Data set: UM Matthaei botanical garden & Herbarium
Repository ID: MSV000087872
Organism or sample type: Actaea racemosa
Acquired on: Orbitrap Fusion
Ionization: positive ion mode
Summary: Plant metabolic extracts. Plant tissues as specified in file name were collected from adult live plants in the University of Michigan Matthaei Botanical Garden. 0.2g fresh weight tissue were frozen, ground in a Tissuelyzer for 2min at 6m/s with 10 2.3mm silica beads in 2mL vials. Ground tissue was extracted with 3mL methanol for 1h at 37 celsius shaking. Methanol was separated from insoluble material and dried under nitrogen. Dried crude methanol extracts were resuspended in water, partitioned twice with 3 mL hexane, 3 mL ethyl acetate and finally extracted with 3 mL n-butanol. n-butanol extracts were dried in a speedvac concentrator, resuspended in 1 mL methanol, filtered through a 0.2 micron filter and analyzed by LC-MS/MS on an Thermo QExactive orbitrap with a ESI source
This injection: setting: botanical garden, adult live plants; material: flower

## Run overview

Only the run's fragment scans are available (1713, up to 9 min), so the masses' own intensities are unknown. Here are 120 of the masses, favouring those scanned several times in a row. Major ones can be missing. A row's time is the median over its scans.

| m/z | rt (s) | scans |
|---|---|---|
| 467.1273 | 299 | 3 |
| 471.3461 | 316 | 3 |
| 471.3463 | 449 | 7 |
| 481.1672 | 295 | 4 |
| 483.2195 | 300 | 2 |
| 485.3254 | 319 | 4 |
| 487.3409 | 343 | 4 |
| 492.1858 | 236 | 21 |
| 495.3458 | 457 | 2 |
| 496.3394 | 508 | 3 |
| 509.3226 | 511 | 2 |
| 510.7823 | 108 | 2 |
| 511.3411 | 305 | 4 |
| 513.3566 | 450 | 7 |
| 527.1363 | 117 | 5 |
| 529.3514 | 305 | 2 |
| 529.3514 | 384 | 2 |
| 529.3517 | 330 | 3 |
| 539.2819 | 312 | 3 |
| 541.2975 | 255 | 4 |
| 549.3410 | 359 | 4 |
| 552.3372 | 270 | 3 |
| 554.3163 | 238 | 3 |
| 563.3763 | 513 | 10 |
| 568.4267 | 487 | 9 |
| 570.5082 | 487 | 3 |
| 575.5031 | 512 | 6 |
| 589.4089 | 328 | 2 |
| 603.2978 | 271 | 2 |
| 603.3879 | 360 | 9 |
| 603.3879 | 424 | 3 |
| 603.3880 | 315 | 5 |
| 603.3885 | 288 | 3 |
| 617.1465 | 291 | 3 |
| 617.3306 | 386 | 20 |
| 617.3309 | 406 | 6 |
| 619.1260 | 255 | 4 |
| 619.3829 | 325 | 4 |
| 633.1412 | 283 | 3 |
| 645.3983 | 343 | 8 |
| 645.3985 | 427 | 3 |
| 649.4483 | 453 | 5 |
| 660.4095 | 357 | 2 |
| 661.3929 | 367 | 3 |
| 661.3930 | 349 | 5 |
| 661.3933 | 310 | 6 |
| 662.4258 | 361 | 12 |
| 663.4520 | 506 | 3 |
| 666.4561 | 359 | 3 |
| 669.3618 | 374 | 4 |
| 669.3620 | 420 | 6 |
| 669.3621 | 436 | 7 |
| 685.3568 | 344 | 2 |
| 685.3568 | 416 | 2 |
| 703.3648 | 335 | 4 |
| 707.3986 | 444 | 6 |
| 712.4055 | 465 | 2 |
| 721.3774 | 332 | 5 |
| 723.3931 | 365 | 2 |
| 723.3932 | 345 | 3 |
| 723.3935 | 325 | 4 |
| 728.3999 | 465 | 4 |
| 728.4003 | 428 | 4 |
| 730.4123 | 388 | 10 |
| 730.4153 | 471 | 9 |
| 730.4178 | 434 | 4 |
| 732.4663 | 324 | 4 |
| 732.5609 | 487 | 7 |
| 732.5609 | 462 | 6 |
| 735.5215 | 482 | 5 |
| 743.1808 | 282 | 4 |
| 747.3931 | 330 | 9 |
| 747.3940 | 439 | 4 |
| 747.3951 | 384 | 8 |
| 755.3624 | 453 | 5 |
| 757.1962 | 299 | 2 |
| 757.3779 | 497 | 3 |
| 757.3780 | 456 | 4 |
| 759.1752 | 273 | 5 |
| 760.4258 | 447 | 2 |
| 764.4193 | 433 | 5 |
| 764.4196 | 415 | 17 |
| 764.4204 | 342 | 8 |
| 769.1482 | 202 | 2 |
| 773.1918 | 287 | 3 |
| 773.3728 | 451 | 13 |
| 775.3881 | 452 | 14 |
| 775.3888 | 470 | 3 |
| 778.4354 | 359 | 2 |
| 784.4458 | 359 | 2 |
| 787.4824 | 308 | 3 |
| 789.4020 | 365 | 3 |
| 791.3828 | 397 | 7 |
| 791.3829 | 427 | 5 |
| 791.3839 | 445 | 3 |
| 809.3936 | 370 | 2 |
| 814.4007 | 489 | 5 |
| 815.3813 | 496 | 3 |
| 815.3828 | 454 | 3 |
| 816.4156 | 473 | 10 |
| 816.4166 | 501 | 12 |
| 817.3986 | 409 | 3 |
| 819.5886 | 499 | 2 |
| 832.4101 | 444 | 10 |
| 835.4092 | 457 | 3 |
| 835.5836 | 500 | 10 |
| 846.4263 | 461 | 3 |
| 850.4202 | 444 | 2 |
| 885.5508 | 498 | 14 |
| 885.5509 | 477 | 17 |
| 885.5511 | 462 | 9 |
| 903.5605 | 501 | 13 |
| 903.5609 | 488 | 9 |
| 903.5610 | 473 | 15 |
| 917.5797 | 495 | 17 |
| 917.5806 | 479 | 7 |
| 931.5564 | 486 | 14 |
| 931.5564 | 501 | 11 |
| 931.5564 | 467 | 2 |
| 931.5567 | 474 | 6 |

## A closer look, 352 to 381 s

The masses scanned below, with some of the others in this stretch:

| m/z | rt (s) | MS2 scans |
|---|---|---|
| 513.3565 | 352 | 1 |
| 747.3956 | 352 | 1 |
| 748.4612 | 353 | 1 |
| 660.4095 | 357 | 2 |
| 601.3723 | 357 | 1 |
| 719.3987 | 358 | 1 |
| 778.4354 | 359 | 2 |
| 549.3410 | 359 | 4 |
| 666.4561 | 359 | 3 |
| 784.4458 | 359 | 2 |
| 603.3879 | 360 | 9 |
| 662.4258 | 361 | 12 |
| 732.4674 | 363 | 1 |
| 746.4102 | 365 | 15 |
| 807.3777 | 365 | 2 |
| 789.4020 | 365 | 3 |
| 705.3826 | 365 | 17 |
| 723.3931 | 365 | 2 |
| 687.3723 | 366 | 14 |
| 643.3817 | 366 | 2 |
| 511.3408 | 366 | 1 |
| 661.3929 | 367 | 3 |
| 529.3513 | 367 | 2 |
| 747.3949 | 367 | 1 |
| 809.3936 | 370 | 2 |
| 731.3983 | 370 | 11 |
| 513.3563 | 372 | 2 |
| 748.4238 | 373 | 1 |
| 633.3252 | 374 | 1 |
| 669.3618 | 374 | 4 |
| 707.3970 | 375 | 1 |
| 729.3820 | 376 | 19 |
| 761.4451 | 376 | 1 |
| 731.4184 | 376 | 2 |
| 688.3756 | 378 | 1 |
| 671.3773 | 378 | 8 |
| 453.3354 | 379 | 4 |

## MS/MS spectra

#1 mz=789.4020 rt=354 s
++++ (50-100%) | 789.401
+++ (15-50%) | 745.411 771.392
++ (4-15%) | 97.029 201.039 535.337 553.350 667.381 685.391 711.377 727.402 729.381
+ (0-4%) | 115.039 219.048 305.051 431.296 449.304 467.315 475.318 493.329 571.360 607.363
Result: Ion C40H62NaO14+, likely [M+Na]+ of C40H62O14; structure open. Confidence 0.95. Likely class: Steroids and steroid derivatives.
Peak formulas, by exact mass: m/z 97.029 C5H5O2+; m/z 115.039 C5H7O3+; m/z 219.048 C6H12NaO7+; m/z 305.051 C11H13O10+; m/z 475.318 C30H44NaO3+; m/z 493.329 C30H46NaO4+; m/z 535.337 C32H48NaO5+; m/z 553.350 C32H50NaO6+; m/z 571.360 C32H52NaO7+; m/z 667.381 C37H56NaO9+ (loss of C3H6O5); m/z 685.391 C37H58NaO10+ (loss of C3H4O4); m/z 711.377 C40H55O11+; m/z 727.402 C39H60NaO11+ (loss of CH2O3); m/z 729.381 C38H58NaO12+ (loss of C2H4O2); m/z 745.411 C39H62NaO12+ (loss of CO2); m/z 771.392 C40H60NaO13+ (loss of H2O); m/z 789.401 C40H62NaO14+ (precursor)
Candidates for C40H62O14 [M+Na]+, with the chance of each: 12% CC(=O)OC(C1CC(C)C2C(O)(O1)C(O)C1(C)C3CCC4C(C)(C)C(OC5OCC(O)C(O)C5OC(=O)CC(=O)O)CCC45CC35CCC21C)C(C)(C)O (in silico); 88% none of these

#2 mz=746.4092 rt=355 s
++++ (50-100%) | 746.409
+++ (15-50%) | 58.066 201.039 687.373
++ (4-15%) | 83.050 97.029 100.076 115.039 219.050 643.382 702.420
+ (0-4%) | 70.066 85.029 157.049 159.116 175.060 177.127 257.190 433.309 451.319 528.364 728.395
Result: Losses from the precursor: CO2 to 702.420. Formula candidates: C33H65NO15P+ 0.55; C40H60NO12+ 0.38. Top candidate: [M+H]+ of C33H64NO15P. Under C33H65NO15P+: fragment formulas: 728.395 C33H63NO14P+, 702.420 C32H65NO13P+, 687.373 C31H60O14P+, 643.382 C30H60O12P+, 451.319 C23H48O6P+, 433.309 C23H46O5P+, 257.190 C18H25O+, 219.050 C8H11O7+, 177.127 C12H17O+, 175.060 C7H11O5+, 157.049 C7H9O4+, 115.039 C5H7O3+, 100.076 C5H10NO+, 97.029 C5H5O2+, 85.029 C4H5O2+, 83.050 C5H7O+, 58.066 C3H8N+. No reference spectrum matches.

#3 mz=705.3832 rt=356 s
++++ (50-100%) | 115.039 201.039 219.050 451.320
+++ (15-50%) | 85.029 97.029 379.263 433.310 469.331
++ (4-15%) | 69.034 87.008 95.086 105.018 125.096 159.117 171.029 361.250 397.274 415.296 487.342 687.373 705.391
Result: Ion C38H57O12+, likely [M+H]+ of C38H56O12; structure open. Confidence 0.73.
Peak formulas, by exact mass: m/z 69.034 C4H5O+; m/z 85.029 C4H5O2+; m/z 87.008 C3H3O3+; m/z 95.086 C7H11+; m/z 97.029 C5H5O2+; m/z 105.018 C3H5O4+; m/z 115.039 C5H7O3+; m/z 125.096 C8H13O+; m/z 171.029 C7H7O5+; m/z 219.050 C8H11O7+; m/z 379.263 C26H35O2+; m/z 397.274 C26H37O3+; m/z 433.310 C30H41O2+; m/z 451.320 C30H43O3+; m/z 469.331 C30H45O4+; m/z 487.342 C30H47O5+; m/z 687.373 C38H55O11+ (loss of H2O); m/z 705.391 C38H57O12+ (precursor)

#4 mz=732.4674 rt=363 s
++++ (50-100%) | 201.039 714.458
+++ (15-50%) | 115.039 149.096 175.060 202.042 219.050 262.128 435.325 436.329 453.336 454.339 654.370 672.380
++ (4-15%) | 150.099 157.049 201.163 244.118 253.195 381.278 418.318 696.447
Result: Ion formula probably C41H66NO10+. Confidence 0.58.
Peak formulas, by exact mass: m/z 115.039 C5H7O3+; m/z 149.096 C10H13O+; m/z 157.049 C7H9O4+; m/z 175.060 C7H11O5+; m/z 201.163 C15H21+; m/z 219.050 C8H11O7+; m/z 244.118 C11H18NO5+; m/z 253.195 C19H25+; m/z 262.128 C11H20NO6+; m/z 381.278 C26H37O2+; m/z 418.318 C22H44NO6+; m/z 435.325 C30H43O2+; m/z 436.329 C22H46NO7+; m/z 453.336 C30H45O3+; m/z 454.339 C22H48NO8+; m/z 696.447 C41H62NO8+ (loss of 2 H2O); m/z 714.458 C41H64NO9+ (loss of H2O)

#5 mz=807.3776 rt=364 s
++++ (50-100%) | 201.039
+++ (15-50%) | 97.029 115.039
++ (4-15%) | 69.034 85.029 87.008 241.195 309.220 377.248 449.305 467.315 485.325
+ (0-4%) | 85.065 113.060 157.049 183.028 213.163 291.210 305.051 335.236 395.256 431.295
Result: Ion C39H60NaO16+, likely [M+Na]+ of C39H60O16; structure open. Another ion of the same compound would help confirm this. Confidence 0.75.
Peak formulas, by exact mass: m/z 69.034 C4H5O+; m/z 85.029 C4H5O2+; m/z 87.008 C3H3O3+; m/z 97.029 C5H5O2+; m/z 115.039 C5H7O3+; m/z 241.195 C18H25+; m/z 309.220 C20H30NaO+; m/z 377.248 C26H33O2+

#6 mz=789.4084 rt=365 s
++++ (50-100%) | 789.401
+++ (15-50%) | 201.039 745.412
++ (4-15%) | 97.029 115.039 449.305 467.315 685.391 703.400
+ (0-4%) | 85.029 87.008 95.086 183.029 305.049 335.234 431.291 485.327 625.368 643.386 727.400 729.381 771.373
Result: Low-mass fragments fit 115.039 C5H7O3+, 97.029 C5H5O2+, 95.086 C7H11+, 87.008 C3H3O3+, 85.029 C4H5O2+. Formula: undetermined. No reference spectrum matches.

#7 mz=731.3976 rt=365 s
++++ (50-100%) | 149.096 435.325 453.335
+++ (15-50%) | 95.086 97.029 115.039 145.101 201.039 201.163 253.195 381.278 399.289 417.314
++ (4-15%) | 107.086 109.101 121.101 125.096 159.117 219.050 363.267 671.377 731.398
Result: Ion formula probably C40H59O12+. Confidence 0.75.
Peak formulas, by exact mass: m/z 95.086 C7H11+; m/z 97.029 C5H5O2+; m/z 107.086 C8H11+; m/z 109.101 C8H13+; m/z 115.039 C5H7O3+; m/z 125.096 C8H13O+; m/z 145.101 C11H13+; m/z 149.096 C10H13O+; m/z 201.163 C15H21+; m/z 219.050 C8H11O7+; m/z 253.195 C19H25+; m/z 381.278 C26H37O2+; m/z 399.289 C26H39O3+; m/z 417.314 C30H41O+; m/z 435.325 C30H43O2+; m/z 453.335 C30H45O3+; m/z 671.377 C38H55O10+ (loss of C2H4O2); m/z 731.398 C40H59O12+ (precursor)

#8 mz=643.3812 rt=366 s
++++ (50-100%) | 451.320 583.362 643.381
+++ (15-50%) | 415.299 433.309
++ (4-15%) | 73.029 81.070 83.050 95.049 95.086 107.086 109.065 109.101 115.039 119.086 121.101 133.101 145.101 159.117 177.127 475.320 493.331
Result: Ion C35H56NaO9+, likely [M+Na]+ of C35H56O9; structure open. This scan alone may not settle the call. Confidence 0.92.
Peak formulas, by exact mass: m/z 73.029 C3H5O2+; m/z 81.070 C6H9+; m/z 83.050 C5H7O+; m/z 95.049 C6H7O+; m/z 95.086 C7H11+; m/z 107.086 C8H11+; m/z 109.065 C7H9O+; m/z 109.101 C8H13+; m/z 115.039 C5H7O3+; m/z 119.086 C9H11+; m/z 133.101 C10H13+; m/z 145.101 C11H13+; m/z 177.127 C12H17O+; m/z 415.299 C28H40NaO+; m/z 433.309 C28H42NaO2+; m/z 583.362 C33H52NaO7+ (loss of C2H4O2); m/z 643.381 C35H56NaO9+ (precursor)
Candidates for C35H56O9 [M+Na]+, with the chance of each: 22% CC(=O)OC1CC2C3(C)CCC(OC(=O)CC(=O)O)C(C)(C)C3CCC2(C)C2(C)CCC(O)(C3(C)CCC(C(C)(C)O)O3)C12; 78% none of these

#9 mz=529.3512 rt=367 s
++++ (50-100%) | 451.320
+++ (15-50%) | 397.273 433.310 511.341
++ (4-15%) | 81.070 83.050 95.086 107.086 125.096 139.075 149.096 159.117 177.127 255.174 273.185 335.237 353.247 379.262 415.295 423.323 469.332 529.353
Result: Composition C32H49O6+; not identified further. Confidence 0.98.
Peak formulas, by exact mass: m/z 81.070 C6H9+; m/z 83.050 C5H7O+; m/z 95.086 C7H11+; m/z 107.086 C8H11+; m/z 125.096 C8H13O+; m/z 139.075 C8H11O2+; m/z 149.096 C10H13O+; m/z 177.127 C12H17O+; m/z 255.174 C18H23O+; m/z 273.185 C18H25O2+; m/z 335.237 C24H31O+ (loss of C8H18O5); m/z 353.247 C24H33O2+ (loss of C8H16O4); m/z 379.262 C26H35O2+ (loss of C6H14O4); m/z 397.273 C26H37O3+ (loss of C6H12O3); m/z 433.310 C30H41O2+; m/z 451.320 C30H43O3+ (loss of C2H6O3); m/z 469.332 C30H45O4+ (loss of C2H4O2); m/z 511.341 C32H47O5+ (loss of H2O); m/z 529.353 C32H49O6+ (precursor)

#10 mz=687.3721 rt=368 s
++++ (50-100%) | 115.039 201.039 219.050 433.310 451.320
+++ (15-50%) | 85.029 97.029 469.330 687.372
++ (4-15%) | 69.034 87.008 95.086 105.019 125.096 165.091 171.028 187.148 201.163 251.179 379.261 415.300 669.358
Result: Ion formula probably C38H55O11+. Confidence 0.76.
Peak formulas, by exact mass: m/z 69.034 C4H5O+; m/z 85.029 C4H5O2+; m/z 87.008 C3H3O3+; m/z 95.086 C7H11+; m/z 97.029 C5H5O2+; m/z 105.019 C3H5O4+; m/z 115.039 C5H7O3+; m/z 125.096 C8H13O+; m/z 165.091 C10H13O2+; m/z 171.028 C7H7O5+; m/z 201.163 C15H21+; m/z 219.050 C8H11O7+; m/z 251.179 C19H23+; m/z 415.300 C30H39O+; m/z 433.310 C30H41O2+; m/z 451.320 C30H43O3+; m/z 469.330 C30H45O4+; m/z 687.372 C38H55O11+ (precursor)

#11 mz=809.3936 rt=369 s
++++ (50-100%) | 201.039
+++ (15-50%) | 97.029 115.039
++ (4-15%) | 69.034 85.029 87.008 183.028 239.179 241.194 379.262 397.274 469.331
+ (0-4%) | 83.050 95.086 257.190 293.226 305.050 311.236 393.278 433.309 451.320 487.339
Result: Ion formula probably C41H61O16+. This scan alone may not settle the call. Confidence 0.71.
Peak formulas, by exact mass: m/z 69.034 C4H5O+; m/z 85.029 C4H5O2+; m/z 87.008 C3H3O3+; m/z 97.029 C5H5O2+; m/z 115.039 C5H7O3+; m/z 183.028 C8H7O5+; m/z 239.179 C18H23+; m/z 241.194 C18H25+; m/z 379.262 C26H35O2+; m/z 397.274 C26H37O3+; m/z 469.331 C30H45O4+

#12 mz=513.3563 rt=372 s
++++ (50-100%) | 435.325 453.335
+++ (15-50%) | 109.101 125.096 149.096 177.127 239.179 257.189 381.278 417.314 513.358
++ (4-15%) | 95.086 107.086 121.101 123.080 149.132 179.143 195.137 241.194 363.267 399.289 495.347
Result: Composition C32H49O5+; not identified further. Confidence 0.99.
Peak formulas, by exact mass: m/z 95.086 C7H11+; m/z 107.086 C8H11+; m/z 109.101 C8H13+; m/z 123.080 C8H11O+; m/z 125.096 C8H13O+; m/z 149.096 C10H13O+; m/z 149.132 C11H17+; m/z 177.127 C12H17O+; m/z 179.143 C12H19O+; m/z 195.137 C12H19O2+; m/z 239.179 C18H23+; m/z 241.194 C18H25+; m/z 257.189 C18H25O+; m/z 363.267 C26H35O+ (loss of C6H14O4); m/z 381.278 C26H37O2+ (loss of C6H12O3); m/z 399.289 C26H39O3+ (loss of C6H10O2); m/z 417.314 C30H41O+; m/z 435.325 C30H43O2+ (loss of C2H6O3); m/z 453.335 C30H45O3+ (loss of C2H4O2); m/z 495.347 C32H47O4+ (loss of H2O); m/z 513.358 C32H49O5+ (precursor)

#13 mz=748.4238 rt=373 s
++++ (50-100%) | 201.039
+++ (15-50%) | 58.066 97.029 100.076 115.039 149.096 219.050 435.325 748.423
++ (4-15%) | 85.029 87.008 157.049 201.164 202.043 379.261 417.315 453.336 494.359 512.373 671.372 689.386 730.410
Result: Low-mass fragments fit 115.039 C5H7O3+, 100.076 C5H10NO+, 97.029 C5H5O2+, 87.008 C3H3O3+, 85.029 C4H5O2+, 58.066 C3H8N+. Formula candidates: C47H58NO7+ 0.15. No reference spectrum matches.

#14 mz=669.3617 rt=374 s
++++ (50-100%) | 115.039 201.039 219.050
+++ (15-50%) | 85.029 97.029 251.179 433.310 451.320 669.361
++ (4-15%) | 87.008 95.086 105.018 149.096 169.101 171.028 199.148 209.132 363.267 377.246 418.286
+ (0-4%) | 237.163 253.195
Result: Ion formula probably C36H54NaO10+. Another ion of the same compound would help confirm this. Confidence 0.73.
Peak formulas, by exact mass: m/z 85.029 C4H5O2+; m/z 87.008 C3H3O3+; m/z 95.086 C7H11+; m/z 97.029 C5H5O2+; m/z 105.018 C3H5O4+; m/z 115.039 C5H7O3+; m/z 149.096 C10H13O+; m/z 169.101 C13H13+; m/z 171.028 C7H7O5+; m/z 199.148 C15H19+; m/z 209.132 C16H17+; m/z 219.050 C8H11O7+; m/z 251.179 C19H23+; m/z 377.246 C24H34NaO2+; m/z 669.361 C36H54NaO10+ (precursor)

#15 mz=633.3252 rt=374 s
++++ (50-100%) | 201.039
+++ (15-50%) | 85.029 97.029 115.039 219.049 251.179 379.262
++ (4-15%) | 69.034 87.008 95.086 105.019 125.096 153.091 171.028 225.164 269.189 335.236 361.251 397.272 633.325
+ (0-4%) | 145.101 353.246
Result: Low-mass fragments fit 115.039 C5H7O3+, 105.019 C3H5O4+, 97.029 C5H5O2+, 95.086 C7H11+, 87.008 C3H3O3+, 85.029 C4H5O2+. Formula candidates: C27H54O14P+ 0.22. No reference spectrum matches.

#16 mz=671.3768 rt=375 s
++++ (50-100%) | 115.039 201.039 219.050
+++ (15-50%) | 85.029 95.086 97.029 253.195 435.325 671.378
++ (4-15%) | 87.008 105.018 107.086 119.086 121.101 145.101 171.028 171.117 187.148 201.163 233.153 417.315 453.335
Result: Ion formula probably C38H55O10+. Another ion of the same compound would help confirm this. Confidence 0.62.
Peak formulas, by exact mass: m/z 85.029 C4H5O2+; m/z 87.008 C3H3O3+; m/z 95.086 C7H11+; m/z 97.029 C5H5O2+; m/z 105.018 C3H5O4+; m/z 107.086 C8H11+; m/z 115.039 C5H7O3+; m/z 119.086 C9H11+; m/z 145.101 C11H13+; m/z 171.028 C7H7O5+; m/z 171.117 C13H15+; m/z 201.163 C15H21+; m/z 219.050 C8H11O7+; m/z 233.153 C15H21O2+; m/z 253.195 C19H25+; m/z 417.315 C30H41O+; m/z 435.325 C30H43O2+; m/z 453.335 C30H45O3+; m/z 671.378 C38H55O10+ (precursor)

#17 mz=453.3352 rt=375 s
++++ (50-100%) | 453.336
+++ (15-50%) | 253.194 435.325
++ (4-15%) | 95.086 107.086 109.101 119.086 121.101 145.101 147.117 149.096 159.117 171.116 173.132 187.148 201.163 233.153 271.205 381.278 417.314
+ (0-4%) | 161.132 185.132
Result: Composition C30H45O3+; not identified further. Confidence 1.00.
Peak formulas, by exact mass: m/z 95.086 C7H11+; m/z 107.086 C8H11+; m/z 109.101 C8H13+; m/z 119.086 C9H11+; m/z 145.101 C11H13+; m/z 147.117 C11H15+; m/z 149.096 C10H13O+; m/z 161.132 C12H17+; m/z 171.116 C13H15+; m/z 173.132 C13H17+; m/z 185.132 C14H17+; m/z 201.163 C15H21+; m/z 233.153 C15H21O2+; m/z 253.194 C19H25+; m/z 271.205 C19H27O+ (loss of C11H18O2); m/z 381.278 C26H37O2+ (loss of C4H8O); m/z 417.314 C30H41O+ (loss of 2 H2O); m/z 435.325 C30H43O2+ (loss of H2O); m/z 453.336 C30H45O3+ (precursor)

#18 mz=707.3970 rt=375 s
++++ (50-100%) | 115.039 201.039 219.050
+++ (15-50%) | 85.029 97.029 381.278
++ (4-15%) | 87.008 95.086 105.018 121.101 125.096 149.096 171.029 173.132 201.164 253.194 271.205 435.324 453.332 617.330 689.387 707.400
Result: Ion C38H59O12+, likely [M+H]+ of C38H58O12; structure open. Confidence 0.88.
Peak formulas, by exact mass: m/z 85.029 C4H5O2+; m/z 87.008 C3H3O3+; m/z 95.086 C7H11+; m/z 97.029 C5H5O2+; m/z 105.018 C3H5O4+; m/z 115.039 C5H7O3+; m/z 125.096 C8H13O+; m/z 149.096 C10H13O+; m/z 171.029 C7H7O5+; m/z 173.132 C13H17+; m/z 201.164 C15H21+; m/z 219.050 C8H11O7+; m/z 253.194 C19H25+; m/z 271.205 C19H27O+; m/z 381.278 C26H37O2+; m/z 617.330 C34H49O10+ (loss of C4H10O2); m/z 689.387 C38H57O11+ (loss of H2O); m/z 707.400 C38H59O12+ (precursor)
Candidates for C38H58O12 [M+H]+, with the chance of each: 9% CC1C2OC(C)(C)C(O)C2(O)OC2CC3(C)C4CCC5C(C)(C)C(OC6OCC(O)C(O)C6OC(=O)CC(=O)O)CCC56CC46CCC3(C)C21; 7% CC1CC2OC3(OC2C(C)(C)O)C1C1(C)CCC24CC25CCC(OC2OCC(O)C(O)C2OC(=O)CC(=O)O)C(C)(C)C5CCC4C1(C)C3O (in silico); 84% none of these

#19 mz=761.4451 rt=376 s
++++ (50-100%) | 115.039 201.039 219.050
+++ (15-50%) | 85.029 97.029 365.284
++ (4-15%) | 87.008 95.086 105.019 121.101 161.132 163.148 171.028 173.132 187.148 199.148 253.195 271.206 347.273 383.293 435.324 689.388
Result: Low-mass fragments fit 163.148 C12H19+, 161.132 C12H17+, 115.039 C5H7O3+, 105.019 C3H5O4+, 97.029 C5H5O2+, 87.008 C3H3O3+, 85.029 C4H5O2+. Formula: undetermined. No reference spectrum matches.

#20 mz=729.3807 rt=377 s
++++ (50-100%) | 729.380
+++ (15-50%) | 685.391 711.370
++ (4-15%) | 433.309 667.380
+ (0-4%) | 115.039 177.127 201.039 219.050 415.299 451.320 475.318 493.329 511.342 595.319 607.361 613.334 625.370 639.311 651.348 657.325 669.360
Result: Ion C38H58NaO12+, likely [M+Na]+ of C38H58O12; structure open. Confidence 0.80.
Peak formulas, by exact mass: m/z 115.039 C5H7O3+; m/z 219.050 C8H11O7+; m/z 475.318 C30H44NaO3+; m/z 493.329 C30H46NaO4+; m/z 613.334 C33H50NaO9+ (loss of C5H8O3); m/z 625.370 C35H54NaO8+ (loss of C3H4O4); m/z 667.380 C37H56NaO9+ (loss of CH2O3); m/z 669.360 C36H54NaO10+ (loss of C2H4O2); m/z 685.391 C37H58NaO10+ (loss of CO2); m/z 711.370 C38H56NaO11+ (loss of H2O); m/z 729.380 C38H58NaO12+ (precursor)
Candidates for C38H58O12 [M+Na]+, with the chance of each: 18% CC1C2OC(C)(C)C(O)C2(O)OC2CC3(C)C4CCC5C(C)(C)C(OC6OCC(O)C(O)C6OC(=O)CC(=O)O)CCC56CC46CCC3(C)C21; 82% none of these

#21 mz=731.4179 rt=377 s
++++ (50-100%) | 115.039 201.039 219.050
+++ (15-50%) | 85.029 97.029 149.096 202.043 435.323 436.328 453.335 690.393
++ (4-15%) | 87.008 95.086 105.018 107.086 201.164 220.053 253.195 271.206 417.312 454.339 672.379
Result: Low-mass fragments fit 115.039 C5H7O3+, 107.086 C8H11+, 105.018 C3H5O4+, 97.029 C5H5O2+, 95.086 C7H11+, 87.008 C3H3O3+, 85.029 C4H5O2+. Formula: undetermined. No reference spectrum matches.

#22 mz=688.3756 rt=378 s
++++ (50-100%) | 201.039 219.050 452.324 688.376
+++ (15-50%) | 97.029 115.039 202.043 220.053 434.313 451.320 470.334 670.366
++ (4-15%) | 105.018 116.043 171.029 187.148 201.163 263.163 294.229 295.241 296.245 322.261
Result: Ion formula probably C38H55O11+. The selected precursor is its M+1 isotope peak. Confidence 0.72.

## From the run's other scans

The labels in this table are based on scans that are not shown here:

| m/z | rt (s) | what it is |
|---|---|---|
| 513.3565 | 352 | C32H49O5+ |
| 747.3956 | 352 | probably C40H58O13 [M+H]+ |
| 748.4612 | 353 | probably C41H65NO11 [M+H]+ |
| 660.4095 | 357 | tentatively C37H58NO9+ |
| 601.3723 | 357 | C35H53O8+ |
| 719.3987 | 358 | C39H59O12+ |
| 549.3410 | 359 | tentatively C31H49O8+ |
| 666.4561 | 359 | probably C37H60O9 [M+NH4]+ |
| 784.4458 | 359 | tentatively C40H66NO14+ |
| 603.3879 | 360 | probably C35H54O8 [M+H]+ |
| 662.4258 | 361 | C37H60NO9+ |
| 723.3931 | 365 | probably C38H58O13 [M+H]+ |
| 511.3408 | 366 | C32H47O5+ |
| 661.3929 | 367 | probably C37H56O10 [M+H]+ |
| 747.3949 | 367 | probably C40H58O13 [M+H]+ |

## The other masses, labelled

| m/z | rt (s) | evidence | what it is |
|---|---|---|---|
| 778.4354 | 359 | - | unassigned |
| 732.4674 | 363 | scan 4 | tentatively C41H66NO10+ |
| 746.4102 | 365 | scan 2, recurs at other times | unassigned (perhaps background, or a peak's tail) |
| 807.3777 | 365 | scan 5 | probably C39H60O16 [M+Na]+ |
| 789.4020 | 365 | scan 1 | probably C40H62O14 [M+Na]+ |
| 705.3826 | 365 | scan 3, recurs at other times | probably C38H56O12 [M+H]+ (perhaps background, or a peak's tail) |
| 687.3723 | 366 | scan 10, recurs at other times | tentatively C38H55O11+ (perhaps background, or a peak's tail) |
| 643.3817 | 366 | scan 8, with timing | probably C35H56O9 [M+Na]+, though it may just be [M+H-H2O]+ of the molecule that gives 661.3929 (C37H56O10) |
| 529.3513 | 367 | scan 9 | C32H49O6+ |
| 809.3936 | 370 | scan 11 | tentatively C41H61O16+ |
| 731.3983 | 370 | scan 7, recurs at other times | tentatively C40H59O12+ (perhaps background, or a peak's tail) |
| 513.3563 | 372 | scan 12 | C32H49O5+ |
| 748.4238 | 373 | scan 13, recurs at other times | unassigned (perhaps background, or a peak's tail) |
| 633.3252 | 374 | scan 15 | unassigned |
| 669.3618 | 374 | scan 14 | tentatively C36H54NaO10+ |
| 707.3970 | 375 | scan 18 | probably C38H58O12 [M+H]+ |
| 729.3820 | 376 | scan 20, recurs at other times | probably C38H58O12 [M+Na]+ (perhaps background, or a peak's tail) |
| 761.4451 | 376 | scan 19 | unassigned |
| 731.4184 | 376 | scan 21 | unassigned |
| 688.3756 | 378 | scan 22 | perhaps an isotope peak of C38H55O11+ |
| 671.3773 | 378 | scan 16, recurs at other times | tentatively C38H55O10+ (perhaps background, or a peak's tail) |
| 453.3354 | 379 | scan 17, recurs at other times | C30H45O3+ (perhaps background, or a peak's tail) |